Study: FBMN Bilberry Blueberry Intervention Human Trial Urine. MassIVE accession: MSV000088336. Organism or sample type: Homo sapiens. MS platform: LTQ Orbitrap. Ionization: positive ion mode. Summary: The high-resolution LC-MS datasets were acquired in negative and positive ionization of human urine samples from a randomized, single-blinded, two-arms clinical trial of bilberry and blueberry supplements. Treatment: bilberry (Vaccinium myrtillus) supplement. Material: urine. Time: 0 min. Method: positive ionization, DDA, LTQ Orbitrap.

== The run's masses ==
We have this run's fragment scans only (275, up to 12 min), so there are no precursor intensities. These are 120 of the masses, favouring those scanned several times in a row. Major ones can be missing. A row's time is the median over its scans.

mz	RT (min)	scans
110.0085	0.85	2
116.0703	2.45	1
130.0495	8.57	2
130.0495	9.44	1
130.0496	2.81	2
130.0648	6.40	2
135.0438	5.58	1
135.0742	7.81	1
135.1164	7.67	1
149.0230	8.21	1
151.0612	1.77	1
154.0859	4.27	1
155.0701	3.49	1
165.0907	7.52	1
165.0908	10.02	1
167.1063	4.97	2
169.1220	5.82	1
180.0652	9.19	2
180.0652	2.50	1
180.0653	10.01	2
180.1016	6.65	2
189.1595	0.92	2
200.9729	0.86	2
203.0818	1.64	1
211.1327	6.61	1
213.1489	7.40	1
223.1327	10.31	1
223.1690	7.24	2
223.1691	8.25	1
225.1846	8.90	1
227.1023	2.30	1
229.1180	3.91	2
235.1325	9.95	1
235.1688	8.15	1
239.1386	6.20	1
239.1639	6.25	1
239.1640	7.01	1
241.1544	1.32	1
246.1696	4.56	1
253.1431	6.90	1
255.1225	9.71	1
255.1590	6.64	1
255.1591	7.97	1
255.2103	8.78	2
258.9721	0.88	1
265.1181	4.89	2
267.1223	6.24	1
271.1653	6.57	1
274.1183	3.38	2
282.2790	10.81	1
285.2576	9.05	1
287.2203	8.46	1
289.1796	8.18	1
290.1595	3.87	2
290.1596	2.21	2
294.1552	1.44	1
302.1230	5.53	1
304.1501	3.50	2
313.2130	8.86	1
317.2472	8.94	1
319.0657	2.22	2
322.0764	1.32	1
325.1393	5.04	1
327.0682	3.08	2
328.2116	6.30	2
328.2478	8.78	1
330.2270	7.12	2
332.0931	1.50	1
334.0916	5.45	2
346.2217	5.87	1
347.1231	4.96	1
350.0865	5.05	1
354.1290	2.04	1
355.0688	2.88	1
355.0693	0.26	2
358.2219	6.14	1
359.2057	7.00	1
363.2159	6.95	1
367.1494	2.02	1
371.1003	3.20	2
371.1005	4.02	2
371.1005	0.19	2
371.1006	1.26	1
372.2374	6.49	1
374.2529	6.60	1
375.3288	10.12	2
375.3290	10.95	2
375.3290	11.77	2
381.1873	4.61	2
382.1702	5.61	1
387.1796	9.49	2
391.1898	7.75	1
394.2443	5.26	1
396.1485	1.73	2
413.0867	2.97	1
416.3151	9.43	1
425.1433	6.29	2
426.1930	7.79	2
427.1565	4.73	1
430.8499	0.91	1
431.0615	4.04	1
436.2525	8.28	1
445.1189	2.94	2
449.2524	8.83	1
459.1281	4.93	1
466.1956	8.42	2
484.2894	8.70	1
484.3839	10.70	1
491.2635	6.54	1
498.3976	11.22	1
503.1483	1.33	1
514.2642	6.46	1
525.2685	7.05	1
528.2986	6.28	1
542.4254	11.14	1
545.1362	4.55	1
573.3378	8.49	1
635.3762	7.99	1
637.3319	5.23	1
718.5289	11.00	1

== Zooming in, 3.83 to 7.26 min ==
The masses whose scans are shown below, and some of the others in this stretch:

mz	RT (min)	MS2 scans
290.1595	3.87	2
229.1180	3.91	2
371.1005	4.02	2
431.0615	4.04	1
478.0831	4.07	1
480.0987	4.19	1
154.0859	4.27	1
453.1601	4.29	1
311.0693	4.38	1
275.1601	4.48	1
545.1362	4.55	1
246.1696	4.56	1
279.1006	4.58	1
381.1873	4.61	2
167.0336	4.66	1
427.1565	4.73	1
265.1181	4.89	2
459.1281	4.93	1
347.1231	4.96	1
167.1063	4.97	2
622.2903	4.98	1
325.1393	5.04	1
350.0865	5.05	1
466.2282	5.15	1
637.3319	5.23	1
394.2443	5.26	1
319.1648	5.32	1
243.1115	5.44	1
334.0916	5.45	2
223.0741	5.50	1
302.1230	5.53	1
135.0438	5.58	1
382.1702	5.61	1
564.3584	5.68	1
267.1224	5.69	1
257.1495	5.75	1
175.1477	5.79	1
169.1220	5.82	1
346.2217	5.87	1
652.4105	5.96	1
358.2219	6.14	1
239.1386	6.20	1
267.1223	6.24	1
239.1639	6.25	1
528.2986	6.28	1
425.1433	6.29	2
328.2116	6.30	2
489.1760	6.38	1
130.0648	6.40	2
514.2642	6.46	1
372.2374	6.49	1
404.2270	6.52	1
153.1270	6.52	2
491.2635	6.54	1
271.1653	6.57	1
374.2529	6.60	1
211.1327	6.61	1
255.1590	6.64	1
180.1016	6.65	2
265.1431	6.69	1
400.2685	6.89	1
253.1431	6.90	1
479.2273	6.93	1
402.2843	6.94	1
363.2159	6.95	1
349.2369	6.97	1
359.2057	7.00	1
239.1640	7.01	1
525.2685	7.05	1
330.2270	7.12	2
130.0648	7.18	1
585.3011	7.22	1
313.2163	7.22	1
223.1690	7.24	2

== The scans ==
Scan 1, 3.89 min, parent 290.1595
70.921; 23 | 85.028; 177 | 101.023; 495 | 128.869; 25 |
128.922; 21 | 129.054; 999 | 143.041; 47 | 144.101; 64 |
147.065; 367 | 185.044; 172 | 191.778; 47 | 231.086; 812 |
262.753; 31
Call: Ion formula C13H24NO6+; adduct and structure open. (p = 1.00).
Peaks:
85.028 C4H5O2+
101.023 C4H5O3+
129.054 C6H9O3+
144.101 C7H14NO2+
147.065 C6H11O4+
231.086 C10H15O6+ (loss of C3H9N)

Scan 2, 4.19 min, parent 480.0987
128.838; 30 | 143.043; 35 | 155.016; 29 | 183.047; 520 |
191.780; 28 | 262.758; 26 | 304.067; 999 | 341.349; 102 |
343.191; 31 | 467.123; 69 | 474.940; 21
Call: Mass differences fit C6H8O6 to 304.067. Candidate ion formulas, none certain: C25H17F3N3O2S+, score 0.48. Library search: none.

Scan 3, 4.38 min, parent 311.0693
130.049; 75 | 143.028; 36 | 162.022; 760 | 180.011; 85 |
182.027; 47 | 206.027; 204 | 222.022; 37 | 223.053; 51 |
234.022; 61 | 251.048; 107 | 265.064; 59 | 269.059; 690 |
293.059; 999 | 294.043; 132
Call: C13H15N2O5S+; most likely C13H14N2O5S as [M+H]+. No structure assigned. (p = 0.92).
Peaks:
130.049 C5H8NO3+
162.022 C5H8NO3S+
180.011 C8H6NO2S+
182.027 C8H8NO2S+
206.027 C10H8NO2S+
223.053 C10H11N2O2S+ (loss of C3H4O3)
234.022 C11H8NO3S+ (loss of C2H7NO2)
251.048 C11H11N2O3S+ (loss of C2H4O2)
265.064 C12H13N2O3S+ (loss of CH2O2)
269.059 C11H13N2O4S+ (loss of C2H2O)
293.059 C13H13N2O4S+ (loss of H2O)
294.043 C13H12NO5S+ (loss of NH3)

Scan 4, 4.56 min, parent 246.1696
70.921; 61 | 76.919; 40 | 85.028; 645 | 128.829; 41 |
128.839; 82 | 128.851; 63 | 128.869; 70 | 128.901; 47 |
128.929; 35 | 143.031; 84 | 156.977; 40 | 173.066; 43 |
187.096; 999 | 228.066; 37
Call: Ion formula C12H24NO4+; adduct and structure open. (p = 1.00).
Peaks:
85.028 C4H5O2+
187.096 C9H15O4+ (loss of C3H9N)

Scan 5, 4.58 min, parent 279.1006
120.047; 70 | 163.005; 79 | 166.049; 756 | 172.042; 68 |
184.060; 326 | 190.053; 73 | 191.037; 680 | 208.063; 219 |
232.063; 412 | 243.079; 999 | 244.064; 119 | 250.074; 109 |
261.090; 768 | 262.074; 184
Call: C10H19N2O5S+; most likely C10H18N2O5S as [M+H]+. No structure assigned. (p = 0.99).
Peaks:
120.047 C4H10NOS+
163.005 C5H7O4S+
166.049 C8H8NO3+
172.042 C7H10NO2S+
184.060 C8H10NO4+
190.053 C7H12NO3S+ (loss of C3H7NO2)
191.037 C7H11O4S+ (loss of C3H8N2O)
208.063 C7H14NO4S+ (loss of C3H5NO)
232.063 C9H14NO4S+ (loss of CH5NO)
243.079 C10H15N2O3S+ (loss of 2 H2O)
244.064 C10H14NO4S+ (loss of H2O + NH3)
250.074 C9H16NO5S+ (loss of CH3N)
261.090 C10H17N2O4S+ (loss of H2O)
262.074 C10H16NO5S+ (loss of NH3)

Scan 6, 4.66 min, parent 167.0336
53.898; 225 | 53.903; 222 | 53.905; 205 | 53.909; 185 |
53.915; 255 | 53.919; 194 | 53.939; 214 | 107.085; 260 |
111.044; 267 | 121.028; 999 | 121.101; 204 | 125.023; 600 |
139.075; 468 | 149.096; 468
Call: C8H7O4+; most likely C8H6O4 as [M+H]+. No structure assigned. Much of the strong signal is not assigned to this ion.

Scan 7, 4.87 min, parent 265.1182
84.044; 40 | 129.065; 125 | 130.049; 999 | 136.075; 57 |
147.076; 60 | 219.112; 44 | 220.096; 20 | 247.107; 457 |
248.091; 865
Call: C13H16N2O4, [M+H]+: Phenylacetylglutamine or an isomer (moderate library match). C(=O)(O)C(CCC(N)=O)NC(=O)Cc1ccccc1.
Peaks:
84.044 C4H6NO+
129.065 C5H9N2O2+
130.049 C5H8NO3+
136.075 C8H10NO+
147.076 C5H11N2O3+
247.107 C13H15N2O3+ (loss of H2O)
248.091 C13H14NO4+ (loss of NH3)

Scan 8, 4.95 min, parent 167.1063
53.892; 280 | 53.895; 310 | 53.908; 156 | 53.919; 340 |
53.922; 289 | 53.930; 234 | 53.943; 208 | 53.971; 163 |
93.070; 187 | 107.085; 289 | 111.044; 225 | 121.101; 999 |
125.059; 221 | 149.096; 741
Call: C10H15O2+; most likely C10H14O2 as [M+H]+. No structure assigned. Much of the strong signal is not assigned to this ion.

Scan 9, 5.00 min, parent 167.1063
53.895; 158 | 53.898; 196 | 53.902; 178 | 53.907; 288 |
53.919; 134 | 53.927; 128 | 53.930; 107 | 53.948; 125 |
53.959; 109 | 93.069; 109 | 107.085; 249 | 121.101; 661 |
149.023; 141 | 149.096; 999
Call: C10H15O2+; most likely C10H14O2 as [M+H]+. No structure assigned. (p = 0.93).
Peaks:
93.069 C7H9+ (loss of C3H6O2)
107.085 C8H11+ (loss of C2H4O2)
121.101 C9H13+ (loss of CH2O2)
149.096 C10H13O+ (loss of H2O)

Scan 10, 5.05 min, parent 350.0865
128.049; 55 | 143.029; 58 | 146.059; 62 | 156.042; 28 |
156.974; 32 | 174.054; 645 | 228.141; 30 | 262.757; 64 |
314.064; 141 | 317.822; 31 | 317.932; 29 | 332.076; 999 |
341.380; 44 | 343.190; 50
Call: C16H16NO8+; most likely C16H15NO8 as [M+H]+. No structure assigned. (p = 0.93).
Possible structures for C16H15NO8 [M+H]+ (probability):
0.10 O=CC(O)C(O)C(O)C(O)C(=O)OC(=O)c1ccc2ccccc2n1 (in silico)
0.90 not listed
Peaks:
128.049 C9H6N+
146.059 C9H8NO+
174.054 C10H8NO2+
332.076 C16H14NO7+ (loss of H2O)

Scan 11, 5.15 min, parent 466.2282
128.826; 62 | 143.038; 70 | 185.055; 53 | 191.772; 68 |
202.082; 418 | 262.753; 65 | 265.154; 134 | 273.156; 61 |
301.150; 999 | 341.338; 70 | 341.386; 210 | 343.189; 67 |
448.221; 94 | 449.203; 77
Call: C21H32N5O7+; most likely C21H31N5O7 as [M+H]+. No structure assigned. (p = 0.93).
Peaks:
185.055 C7H9N2O4+
202.082 C7H12N3O4+
265.154 C14H21N2O3+
301.150 C12H21N4O5+
449.203 C21H29N4O7+ (loss of NH3)

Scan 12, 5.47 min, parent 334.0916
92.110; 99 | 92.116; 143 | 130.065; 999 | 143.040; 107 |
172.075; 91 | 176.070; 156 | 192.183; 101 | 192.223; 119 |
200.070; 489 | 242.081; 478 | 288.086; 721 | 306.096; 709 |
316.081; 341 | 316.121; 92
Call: Ion formula C16H16NO7+; adduct and structure open. (p = 0.99).
Peaks:
130.065 C9H8N+
172.075 C11H10NO+
176.070 C10H10NO2+
200.070 C12H10NO2+
242.081 C14H12NO3+ (loss of C2H4O4)
288.086 C15H14NO5+ (loss of CH2O2)
306.096 C15H16NO6+ (loss of CO)
316.081 C16H14NO6+ (loss of H2O)

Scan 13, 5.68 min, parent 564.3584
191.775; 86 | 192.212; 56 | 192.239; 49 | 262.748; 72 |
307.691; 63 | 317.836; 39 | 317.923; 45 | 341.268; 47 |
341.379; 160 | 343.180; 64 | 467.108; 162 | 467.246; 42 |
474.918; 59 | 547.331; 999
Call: Mass differences fit NH3 to 547.331. Candidate ion formulas, none certain: C37H46N3O2+, score 0.21. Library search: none.

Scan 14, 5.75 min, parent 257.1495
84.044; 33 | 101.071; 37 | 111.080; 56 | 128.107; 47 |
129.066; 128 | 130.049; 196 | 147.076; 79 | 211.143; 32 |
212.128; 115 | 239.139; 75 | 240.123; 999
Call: C12H21N2O4+; most likely C12H20N2O4 as [M+H]+. No structure assigned. (p = 0.94).
Peaks:
111.080 C7H11O+
128.107 C7H14NO+
129.066 C5H9N2O2+
130.049 C5H8NO3+
147.076 C5H11N2O3+
212.128 C11H18NO3+ (loss of CH3NO)
239.139 C12H19N2O3+ (loss of H2O)
240.123 C12H18NO4+ (loss of NH3)

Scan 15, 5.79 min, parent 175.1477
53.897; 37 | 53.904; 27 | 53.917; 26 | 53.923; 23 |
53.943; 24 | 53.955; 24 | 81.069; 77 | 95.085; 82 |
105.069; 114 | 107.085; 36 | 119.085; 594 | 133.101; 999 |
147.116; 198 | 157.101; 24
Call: Ion formula C13H19+; adduct and structure open. (p = 1.00).
Possible structures for C13H20O [M+H-H2O]+ (probability):
0.12 2,5,5-trimethyl-1,3,6,7-tetrahydronaphthalen-2-ol, CC1(O)CC=C2C(=CCCC2(C)C)C1
0.03 CC1=CC2=CC(O)CC(C)(C)C2CC1 (in silico)
0.85 not listed
Peaks:
81.069 C6H9+ (loss of C7H10)
95.085 C7H11+ (loss of C6H8)
105.069 C8H9+ (loss of C5H10)
119.085 C9H11+ (loss of C4H8)
133.101 C10H13+ (loss of C3H6)
147.116 C11H15+ (loss of C2H4)

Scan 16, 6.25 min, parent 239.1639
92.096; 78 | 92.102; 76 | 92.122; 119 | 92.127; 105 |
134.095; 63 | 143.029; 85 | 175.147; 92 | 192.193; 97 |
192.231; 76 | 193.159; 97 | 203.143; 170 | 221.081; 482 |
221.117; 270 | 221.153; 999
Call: Ion formula C14H23O3+; adduct and structure open. (p = 0.99).
Peaks:
193.159 C13H21O+ (loss of CH2O2)
203.143 C14H19O+ (loss of 2 H2O)
221.153 C14H21O2+ (loss of H2O)

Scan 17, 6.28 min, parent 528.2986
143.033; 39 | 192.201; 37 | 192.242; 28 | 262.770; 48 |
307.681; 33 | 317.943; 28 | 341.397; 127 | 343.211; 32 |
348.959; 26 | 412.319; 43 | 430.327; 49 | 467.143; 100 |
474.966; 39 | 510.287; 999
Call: Best ion formula, uncertain: C27H46NO7S+. (p = 0.68).
Peaks:
510.287 C27H44NO6S+ (loss of H2O)

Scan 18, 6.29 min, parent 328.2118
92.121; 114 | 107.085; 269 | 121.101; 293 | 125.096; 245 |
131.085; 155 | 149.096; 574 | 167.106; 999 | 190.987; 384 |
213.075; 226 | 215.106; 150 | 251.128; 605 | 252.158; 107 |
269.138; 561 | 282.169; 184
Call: Ion formula C17H30NO5+; adduct and structure open. (p = 1.00).
Peaks:
107.085 C8H11+
121.101 C9H13+
125.096 C8H13O+
131.085 C10H11+
149.096 C10H13O+
167.106 C10H15O2+
213.075 C10H13O5+
215.106 C14H15O2+
251.128 C14H19O4+
252.158 C14H22NO3+ (loss of C3H8O2)
269.138 C14H21O5+ (loss of C3H9N)
282.169 C15H24NO4+ (loss of C2H6O)

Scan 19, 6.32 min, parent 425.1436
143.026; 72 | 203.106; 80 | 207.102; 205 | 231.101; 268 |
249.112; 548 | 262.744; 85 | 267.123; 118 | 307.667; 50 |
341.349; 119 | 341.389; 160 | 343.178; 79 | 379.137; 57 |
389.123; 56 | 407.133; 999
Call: Ion formula C20H25O10+; adduct and structure open. (p = 1.00).
Peaks:
203.106 C13H15O2+
207.102 C12H15O3+
231.101 C14H15O3+
249.112 C14H17O4+
267.123 C14H19O5+
379.137 C19H23O8+ (loss of CH2O2)
389.123 C20H21O8+ (loss of 2 H2O)
407.133 C20H23O9+ (loss of H2O)

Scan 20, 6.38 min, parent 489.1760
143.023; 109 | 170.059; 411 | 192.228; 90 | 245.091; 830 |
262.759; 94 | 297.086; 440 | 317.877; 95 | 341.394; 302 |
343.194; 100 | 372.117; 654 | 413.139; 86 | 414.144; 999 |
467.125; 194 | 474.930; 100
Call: Ion formula C26H25N4O6+; adduct and structure open. (p = 0.96).
Peaks:
170.059 C11H8NO+
245.091 C13H13N2O3+
297.086 C16H13N2O4+
414.144 C24H20N3O4+ (loss of C2H5NO2)

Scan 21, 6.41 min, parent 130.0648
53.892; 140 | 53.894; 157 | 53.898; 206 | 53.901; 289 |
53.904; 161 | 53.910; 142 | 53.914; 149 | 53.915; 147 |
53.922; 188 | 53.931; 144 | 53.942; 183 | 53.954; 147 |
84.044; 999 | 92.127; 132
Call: Best ion formula, uncertain: C9H8N+. May be an in-source fragment. Much of the strong signal is not assigned to this ion.

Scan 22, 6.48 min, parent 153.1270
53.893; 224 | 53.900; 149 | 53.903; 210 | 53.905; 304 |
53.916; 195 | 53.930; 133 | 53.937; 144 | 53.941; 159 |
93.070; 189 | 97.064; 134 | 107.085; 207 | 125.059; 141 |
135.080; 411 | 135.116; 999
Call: Ion formula C10H17O+; adduct and structure open. Much of the strong signal is not assigned to this ion.

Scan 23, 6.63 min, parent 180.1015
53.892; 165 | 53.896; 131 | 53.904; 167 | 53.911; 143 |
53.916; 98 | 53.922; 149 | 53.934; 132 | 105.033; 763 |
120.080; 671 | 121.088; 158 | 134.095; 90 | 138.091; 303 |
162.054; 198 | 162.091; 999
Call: C10H14NO2+; most likely C10H13NO2 as [M+H]+. No structure assigned. (p = 0.93).
Peaks:
105.033 C7H5O+ (loss of C3H9NO)
120.080 C8H10N+ (loss of C2H4O2)
121.088 C8H11N+•
134.095 C9H12N+ (loss of CH2O2)
138.091 C8H12NO+ (loss of C2H2O)
162.091 C10H12NO+ (loss of H2O)

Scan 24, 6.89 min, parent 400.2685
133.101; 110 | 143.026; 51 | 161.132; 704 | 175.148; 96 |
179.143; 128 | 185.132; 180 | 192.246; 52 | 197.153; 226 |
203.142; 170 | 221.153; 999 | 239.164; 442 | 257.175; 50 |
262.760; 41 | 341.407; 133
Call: Ion formula C21H38NO6+; adduct and structure open. (p = 1.00).
Peaks:
133.101 C10H13+
161.132 C12H17+
175.148 C13H19+
179.143 C12H19O+
185.132 C14H17+
197.153 C12H21O2+
203.142 C14H19O+
221.153 C14H21O2+
239.164 C14H23O3+

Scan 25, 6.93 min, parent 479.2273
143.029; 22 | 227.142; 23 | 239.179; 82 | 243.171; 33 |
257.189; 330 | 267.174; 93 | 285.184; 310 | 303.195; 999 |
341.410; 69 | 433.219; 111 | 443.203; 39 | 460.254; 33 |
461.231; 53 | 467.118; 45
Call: Ion formula C25H35O9+; adduct and structure open. (p = 0.99).
Possible structures for C25H34O9 [M+H]+ (probability):
0.20 4-Hadg, CC12CCC3C(CCC4=C(OC5OC(C(=O)O)C(O)C(O)C5O)C(=O)CCC43C)C1CCC2=O
0.80 not listed
Peaks:
239.179 C18H23+
257.189 C18H25O+
267.174 C19H23O+
285.184 C19H25O2+
303.195 C19H27O3+
433.219 C24H33O7+ (loss of CH2O2)

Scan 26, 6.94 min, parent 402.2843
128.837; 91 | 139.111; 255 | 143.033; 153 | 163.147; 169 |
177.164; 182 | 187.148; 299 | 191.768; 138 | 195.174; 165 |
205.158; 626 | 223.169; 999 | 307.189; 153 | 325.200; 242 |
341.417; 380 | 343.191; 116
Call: Ion formula C21H40NO6+; adduct and structure open. (p = 0.96).
Peaks:
139.111 C9H15O+
163.147 C12H19+
177.164 C13H21+
187.148 C14H19+
195.174 C13H23O+
205.158 C14H21O+
223.169 C14H23O2+
307.189 C18H27O4+
325.200 C18H29O5+

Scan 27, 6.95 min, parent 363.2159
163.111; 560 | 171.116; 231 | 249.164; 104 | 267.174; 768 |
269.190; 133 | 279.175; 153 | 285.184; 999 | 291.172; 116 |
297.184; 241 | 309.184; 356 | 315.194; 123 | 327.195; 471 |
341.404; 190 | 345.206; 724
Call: C21H31O5+; most likely C21H30O5 as [M+H]+. No structure assigned. (p = 0.96).
Possible structures for C21H30O5 [M+H]+ (probability):
0.18 CC12CCC(=O)C=C1CCC1C2C(=O)CC2(C)C1CCC2(O)C(O)CO
0.08 CC12CCC(=O)C=C1CCC1C2C(O)CC23COC(O)(CO)C2CCC13
0.06 CC12CCC(=O)C=C1CCC1C2C(O)CC2(C)C1CCC21OC1(O)CO
0.05 CC12CCC(=O)C=C1CCC1C2C(=O)CC2(C)C(C(O)CO)CCC12O
0.63 not listed
Peaks:
163.111 C11H15O+
171.116 C13H15+
267.174 C19H23O+
269.190 C19H25O+ (loss of C2H6O4)
285.184 C19H25O2+ (loss of C2H6O3)
297.184 C20H25O2+
309.184 C21H25O2+ (loss of 3 H2O)
315.194 C20H27O3+ (loss of CH4O2)
327.195 C21H27O3+ (loss of 2 H2O)
345.206 C21H29O4+ (loss of H2O)

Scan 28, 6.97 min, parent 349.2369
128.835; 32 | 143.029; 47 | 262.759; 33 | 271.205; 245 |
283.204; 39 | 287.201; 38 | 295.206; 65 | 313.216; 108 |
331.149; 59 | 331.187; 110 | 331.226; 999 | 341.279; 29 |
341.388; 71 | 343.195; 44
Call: C21H33O4+; most likely C21H32O4 as [M+H]+. No structure assigned. (p = 0.93).
Possible structures for C21H32O4 [M+H]+ (probability):
0.39 CC(=O)C1(O)CCC2C3CCC4CC(O)CCC4(C)C3C(=O)CC21C
0.20 17,20,21-Trihydroxypregn-4-en-3-one, CC12CCC(=O)C=C1CCC1C2CCC2(C)C1CCC2(O)C(O)CO
0.14 Alfadolone, CC12CC(=O)C3C(CCC4CC(O)CCC43C)C1CCC2C(=O)CO
0.07 CC(=O)C1(O)CCC2C3CC(=O)C4CC(O)CCC4(C)C3CCC21C
0.20 not listed
Peaks:
271.205 C19H27O+ (loss of C2H6O3)
295.206 C21H27O+ (loss of 3 H2O)
313.216 C21H29O2+ (loss of 2 H2O)
331.226 C21H31O3+ (loss of H2O)

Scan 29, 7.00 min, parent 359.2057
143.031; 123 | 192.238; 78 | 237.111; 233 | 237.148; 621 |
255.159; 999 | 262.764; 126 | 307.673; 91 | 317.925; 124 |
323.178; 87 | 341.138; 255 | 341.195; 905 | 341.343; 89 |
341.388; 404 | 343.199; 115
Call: Best ion formula, uncertain: C18H31O7+. (p = 0.60).
Peaks:
237.148 C14H21O3+
255.159 C14H23O4+
341.195 C18H29O6+ (loss of H2O)

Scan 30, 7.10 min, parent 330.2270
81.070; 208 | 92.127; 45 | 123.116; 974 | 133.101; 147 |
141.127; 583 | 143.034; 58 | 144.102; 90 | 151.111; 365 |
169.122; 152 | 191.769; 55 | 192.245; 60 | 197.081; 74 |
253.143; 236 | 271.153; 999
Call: Ion formula C17H32NO5+; adduct and structure open. (p = 0.99).
Peaks:
81.070 C6H9+
123.116 C9H15+
133.101 C10H13+
141.127 C9H17O+
144.102 C7H14NO2+
151.111 C10H15O+
169.122 C10H17O2+
253.143 C14H21O4+
271.153 C14H23O5+ (loss of C3H9N)

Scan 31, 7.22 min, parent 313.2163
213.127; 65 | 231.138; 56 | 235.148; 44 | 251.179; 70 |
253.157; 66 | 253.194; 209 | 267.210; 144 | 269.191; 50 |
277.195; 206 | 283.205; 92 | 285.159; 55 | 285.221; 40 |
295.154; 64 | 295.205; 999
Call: Ion formula C21H29O2+; adduct and structure open. (p = 1.00).
Peaks:
213.127 C15H17O+
231.138 C15H19O2+ (loss of C6H10)
235.148 C18H19+
251.179 C19H23+ (loss of C2H6O2)
253.157 C18H21O+ (loss of C3H8O)
253.194 C19H25+ (loss of C2H4O2)
267.210 C20H27+ (loss of CH2O2)
277.195 C21H25+ (loss of 2 H2O)
283.205 C20H27O+ (loss of CH2O)
295.205 C21H27O+ (loss of H2O)

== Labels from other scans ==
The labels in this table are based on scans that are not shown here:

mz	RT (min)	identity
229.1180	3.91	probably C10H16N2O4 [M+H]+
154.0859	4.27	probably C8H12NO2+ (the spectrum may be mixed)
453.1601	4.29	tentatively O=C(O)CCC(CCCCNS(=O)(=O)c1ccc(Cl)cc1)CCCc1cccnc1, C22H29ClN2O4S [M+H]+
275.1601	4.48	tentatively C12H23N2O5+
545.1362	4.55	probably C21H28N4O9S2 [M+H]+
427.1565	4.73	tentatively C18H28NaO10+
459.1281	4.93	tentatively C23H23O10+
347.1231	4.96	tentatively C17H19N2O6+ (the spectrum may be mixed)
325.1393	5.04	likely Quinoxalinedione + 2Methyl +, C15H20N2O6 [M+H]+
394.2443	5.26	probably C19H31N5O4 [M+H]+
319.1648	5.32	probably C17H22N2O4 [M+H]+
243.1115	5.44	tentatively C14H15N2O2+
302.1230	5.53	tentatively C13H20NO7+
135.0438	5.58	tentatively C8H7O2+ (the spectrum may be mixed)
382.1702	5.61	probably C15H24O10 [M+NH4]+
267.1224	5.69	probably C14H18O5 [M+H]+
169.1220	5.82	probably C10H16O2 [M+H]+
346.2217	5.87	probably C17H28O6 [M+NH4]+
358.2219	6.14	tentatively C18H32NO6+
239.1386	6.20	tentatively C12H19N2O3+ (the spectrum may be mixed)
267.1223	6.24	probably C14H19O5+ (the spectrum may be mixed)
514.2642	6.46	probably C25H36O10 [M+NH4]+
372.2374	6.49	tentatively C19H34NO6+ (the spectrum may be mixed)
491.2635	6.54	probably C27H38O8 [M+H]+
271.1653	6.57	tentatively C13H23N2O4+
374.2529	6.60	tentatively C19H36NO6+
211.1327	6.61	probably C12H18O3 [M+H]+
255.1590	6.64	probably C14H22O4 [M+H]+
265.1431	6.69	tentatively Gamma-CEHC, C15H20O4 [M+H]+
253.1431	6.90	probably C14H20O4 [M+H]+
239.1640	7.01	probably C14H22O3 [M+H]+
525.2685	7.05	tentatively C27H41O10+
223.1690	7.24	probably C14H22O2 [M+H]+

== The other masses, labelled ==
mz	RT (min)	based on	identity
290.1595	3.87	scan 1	C13H24NO6+
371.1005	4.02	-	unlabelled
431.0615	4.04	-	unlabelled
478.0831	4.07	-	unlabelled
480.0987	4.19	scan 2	unlabelled
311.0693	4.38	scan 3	probably C13H14N2O5S [M+H]+
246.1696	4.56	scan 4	C12H24NO4+
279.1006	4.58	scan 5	probably C10H18N2O5S [M+H]+
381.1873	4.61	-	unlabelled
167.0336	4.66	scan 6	probably C8H6O4 [M+H]+ (the spectrum may be mixed)
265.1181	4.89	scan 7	tentatively Phenylacetylglutamine or an isomer, C13H16N2O4 [M+H]+
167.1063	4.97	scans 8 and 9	probably C10H14O2 [M+H]+ (the spectrum may be mixed)
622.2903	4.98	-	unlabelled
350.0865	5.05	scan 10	probably C16H15NO8 [M+H]+
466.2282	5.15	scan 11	probably C21H31N5O7 [M+H]+
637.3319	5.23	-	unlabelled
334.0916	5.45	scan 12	C16H16NO7+
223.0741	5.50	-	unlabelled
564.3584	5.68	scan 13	unlabelled
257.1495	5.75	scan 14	probably C12H20N2O4 [M+H]+
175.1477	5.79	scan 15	C13H19+
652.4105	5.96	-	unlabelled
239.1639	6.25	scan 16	C14H23O3+
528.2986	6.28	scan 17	tentatively C27H46NO7S+
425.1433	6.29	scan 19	C20H25O10+
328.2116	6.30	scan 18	C17H30NO5+
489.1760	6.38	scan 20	C26H25N4O6+
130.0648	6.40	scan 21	tentatively C9H8N+ (the spectrum may be mixed)
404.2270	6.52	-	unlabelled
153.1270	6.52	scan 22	probably C10H17O+ (the spectrum may be mixed)
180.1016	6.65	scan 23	probably C10H13NO2 [M+H]+
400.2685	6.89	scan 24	C21H38NO6+
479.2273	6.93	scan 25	C25H35O9+
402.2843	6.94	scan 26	C21H40NO6+
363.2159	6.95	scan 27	probably C21H30O5 [M+H]+
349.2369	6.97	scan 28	probably C21H32O4 [M+H]+
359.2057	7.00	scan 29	tentatively C18H31O7+
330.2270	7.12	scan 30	C17H32NO5+
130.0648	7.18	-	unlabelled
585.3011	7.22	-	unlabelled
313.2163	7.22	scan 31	C21H29O2+